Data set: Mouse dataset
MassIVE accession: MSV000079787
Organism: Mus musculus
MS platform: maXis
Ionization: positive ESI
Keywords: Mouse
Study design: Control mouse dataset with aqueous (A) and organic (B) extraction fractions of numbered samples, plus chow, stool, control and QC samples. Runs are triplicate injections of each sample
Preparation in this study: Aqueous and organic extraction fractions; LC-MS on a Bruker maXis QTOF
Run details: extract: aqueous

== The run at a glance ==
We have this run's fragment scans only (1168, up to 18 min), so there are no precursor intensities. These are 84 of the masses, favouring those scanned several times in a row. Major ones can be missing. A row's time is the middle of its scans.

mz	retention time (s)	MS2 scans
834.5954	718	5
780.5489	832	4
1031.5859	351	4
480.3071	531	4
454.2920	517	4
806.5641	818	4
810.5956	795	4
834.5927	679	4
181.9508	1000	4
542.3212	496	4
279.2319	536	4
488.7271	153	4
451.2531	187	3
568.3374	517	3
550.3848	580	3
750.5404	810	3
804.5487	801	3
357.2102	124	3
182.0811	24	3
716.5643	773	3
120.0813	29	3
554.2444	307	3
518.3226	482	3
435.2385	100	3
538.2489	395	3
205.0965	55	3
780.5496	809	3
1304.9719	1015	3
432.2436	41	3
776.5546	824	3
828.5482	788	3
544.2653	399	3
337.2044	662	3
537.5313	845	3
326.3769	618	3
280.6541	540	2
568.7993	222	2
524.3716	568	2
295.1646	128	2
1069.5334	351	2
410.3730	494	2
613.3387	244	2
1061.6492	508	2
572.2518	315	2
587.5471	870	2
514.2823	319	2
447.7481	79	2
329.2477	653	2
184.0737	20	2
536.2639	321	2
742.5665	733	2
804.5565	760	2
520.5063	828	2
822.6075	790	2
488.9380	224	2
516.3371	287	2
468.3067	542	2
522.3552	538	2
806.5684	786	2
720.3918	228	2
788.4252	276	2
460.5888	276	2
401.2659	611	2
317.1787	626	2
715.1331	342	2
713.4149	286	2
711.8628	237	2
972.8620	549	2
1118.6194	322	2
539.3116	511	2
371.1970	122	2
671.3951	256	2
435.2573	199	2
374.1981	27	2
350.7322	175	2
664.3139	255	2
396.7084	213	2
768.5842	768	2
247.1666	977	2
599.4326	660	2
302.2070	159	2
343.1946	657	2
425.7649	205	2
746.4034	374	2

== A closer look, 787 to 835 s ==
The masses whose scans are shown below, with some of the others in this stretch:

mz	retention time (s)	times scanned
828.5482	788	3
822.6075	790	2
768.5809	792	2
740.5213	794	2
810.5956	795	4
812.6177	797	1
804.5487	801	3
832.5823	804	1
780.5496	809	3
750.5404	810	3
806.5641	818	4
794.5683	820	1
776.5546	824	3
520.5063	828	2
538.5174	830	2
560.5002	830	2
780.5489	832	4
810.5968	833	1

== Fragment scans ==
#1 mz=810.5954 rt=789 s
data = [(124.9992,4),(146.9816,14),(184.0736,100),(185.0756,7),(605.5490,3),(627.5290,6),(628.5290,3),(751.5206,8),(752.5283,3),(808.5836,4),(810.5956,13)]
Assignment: Ion formula C44H86NNaO8P+; adduct and structure open. Confidence 0.95.
Fragment ions: 810.5956 C44H86NNaO8P+ precursor | 751.5206 C41H77NaO8P+ (C3H9N lost) | 146.9816 C2H5NaO4P+

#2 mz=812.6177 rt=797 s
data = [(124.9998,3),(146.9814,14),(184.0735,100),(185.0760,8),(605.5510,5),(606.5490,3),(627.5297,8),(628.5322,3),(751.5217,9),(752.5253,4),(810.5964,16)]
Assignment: Ion C46H87NO8P+, likely [M+H]+ of C46H86NO8P; structure open. Confidence 0.97.
Fragment ions: 627.5297 C41H71O4+ | 605.5510 C39H73O4+ | 184.0735 C5H15NO4P+

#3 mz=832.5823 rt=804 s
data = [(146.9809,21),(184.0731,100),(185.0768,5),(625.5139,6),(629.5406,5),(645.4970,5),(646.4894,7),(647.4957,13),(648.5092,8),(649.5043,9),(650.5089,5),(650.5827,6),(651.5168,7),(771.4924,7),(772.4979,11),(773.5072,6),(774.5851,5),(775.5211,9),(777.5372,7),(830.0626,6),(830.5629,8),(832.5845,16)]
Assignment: Ion C48H83NO8P+, likely [M+H]+ of C48H82NO8P; structure open. Confidence 0.96.
Fragment ions: 832.5845 C48H83NO8P+ precursor | 777.5372 C45H78O8P+ (C3H5N lost) | 775.5211 C45H76O8P+ (C3H7N lost) | 773.5072 C45H74O8P+ (C3H9N lost) | 772.4979 C45H73O8P+• | 647.4957 C36H72O7P+ | 645.4970 C40H70O4P+ | 184.0731 C5H15NO4P+

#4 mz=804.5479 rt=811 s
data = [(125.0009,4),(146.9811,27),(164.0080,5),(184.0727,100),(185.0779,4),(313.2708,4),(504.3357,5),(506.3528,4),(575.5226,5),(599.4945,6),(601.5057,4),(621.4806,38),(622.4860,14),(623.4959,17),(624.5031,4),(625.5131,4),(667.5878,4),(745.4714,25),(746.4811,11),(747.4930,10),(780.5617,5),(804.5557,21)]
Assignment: Ion formula C44H80NNaO8P+; adduct and structure open. Confidence 0.98.
Fragment ions: 804.5557 C44H80NNaO8P+ precursor | 747.4930 C41H73NaO8P+ (C3H7N lost) | 746.4811 C41H72NaO8P+• | 745.4714 C41H71NaO8P+ (C3H9N lost) | 313.2708 C19H37O3+ | 164.0080 C2H8NNaO4P+ | 146.9811 C2H5NaO4P+

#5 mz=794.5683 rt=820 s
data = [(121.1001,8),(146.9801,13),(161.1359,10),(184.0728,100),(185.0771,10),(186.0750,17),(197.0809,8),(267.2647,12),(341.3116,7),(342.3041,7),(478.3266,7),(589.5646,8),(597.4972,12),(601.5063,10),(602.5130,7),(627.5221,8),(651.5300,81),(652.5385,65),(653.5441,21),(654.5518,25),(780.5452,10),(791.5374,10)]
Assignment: Ion formula probably C45H81NO8P+. Confidence 0.84.
Fragment ions: 602.5130 C38H68NO4+ | 478.3266 C24H49NO6P+ | 197.0809 C10H13O4+ | 184.0728 C5H15NO4P+ | 121.1001 C9H13+

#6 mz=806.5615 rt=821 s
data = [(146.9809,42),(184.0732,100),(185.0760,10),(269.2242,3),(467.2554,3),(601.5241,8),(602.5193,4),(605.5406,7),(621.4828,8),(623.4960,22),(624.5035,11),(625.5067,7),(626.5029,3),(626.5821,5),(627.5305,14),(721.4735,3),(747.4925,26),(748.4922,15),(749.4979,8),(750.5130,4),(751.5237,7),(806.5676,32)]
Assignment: Ion C46H81NO8P+, likely [M+H]+ of C46H80NO8P; structure open. Confidence 0.90. Likely class: Glycerophospholipids.
Fragment ions: 806.5676 C46H81NO8P+ precursor | 751.5237 C43H76O8P+ (C3H5N lost) | 748.4922 C42H71NO8P+ (C4H10 lost) | 747.4925 C43H72O8P+ (C3H9N lost) | 627.5305 C41H71O4+ | 184.0732 C5H15NO4P+

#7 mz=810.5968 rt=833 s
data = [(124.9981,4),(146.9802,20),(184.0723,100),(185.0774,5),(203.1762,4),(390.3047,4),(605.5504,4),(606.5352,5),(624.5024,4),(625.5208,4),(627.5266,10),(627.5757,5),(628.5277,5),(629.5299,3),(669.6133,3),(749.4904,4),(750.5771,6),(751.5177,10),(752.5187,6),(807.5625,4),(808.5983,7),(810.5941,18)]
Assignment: Ion formula C44H86NNaO8P+; adduct and structure open. Confidence 0.95.
Fragment ions: 810.5941 C44H86NNaO8P+ precursor | 752.5187 C40H76NNaO8P+ (C4H10 lost) | 751.5177 C41H77NaO8P+ (C3H9N lost) | 628.5277 C38H71NNaO4+ | 146.9802 C2H5NaO4P+

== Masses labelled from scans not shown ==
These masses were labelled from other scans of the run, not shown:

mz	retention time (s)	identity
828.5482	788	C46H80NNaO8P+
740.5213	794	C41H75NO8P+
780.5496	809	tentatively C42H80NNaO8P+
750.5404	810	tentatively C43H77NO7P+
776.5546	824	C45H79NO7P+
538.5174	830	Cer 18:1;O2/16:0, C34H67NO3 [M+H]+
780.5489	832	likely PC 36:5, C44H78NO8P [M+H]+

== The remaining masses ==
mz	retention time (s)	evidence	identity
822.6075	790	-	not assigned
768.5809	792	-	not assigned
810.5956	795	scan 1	C44H86NNaO8P+
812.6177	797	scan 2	probably C46H86NO8P [M+H]+
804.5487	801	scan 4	C44H80NNaO8P+
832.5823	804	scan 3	probably C48H82NO8P [M+H]+
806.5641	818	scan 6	probably C46H80NO8P [M+H]+
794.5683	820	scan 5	tentatively C45H81NO8P+
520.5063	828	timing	probably [M+H-H2O]+ of the molecule that gives 538.5174 (Cer 18:1;O2/16:0)
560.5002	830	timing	probably [M+Na]+ of the molecule that gives 538.5174 (Cer 18:1;O2/16:0)
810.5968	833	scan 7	C44H86NNaO8P+

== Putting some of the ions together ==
- At 830 s, 3 masses probably come from one molecule, Cer 18:1;O2/16:0 (C34H67NO3): 538.5174 [M+H]+, 560.5002 [M+Na]+ and 520.5063 [M+H-H2O]+.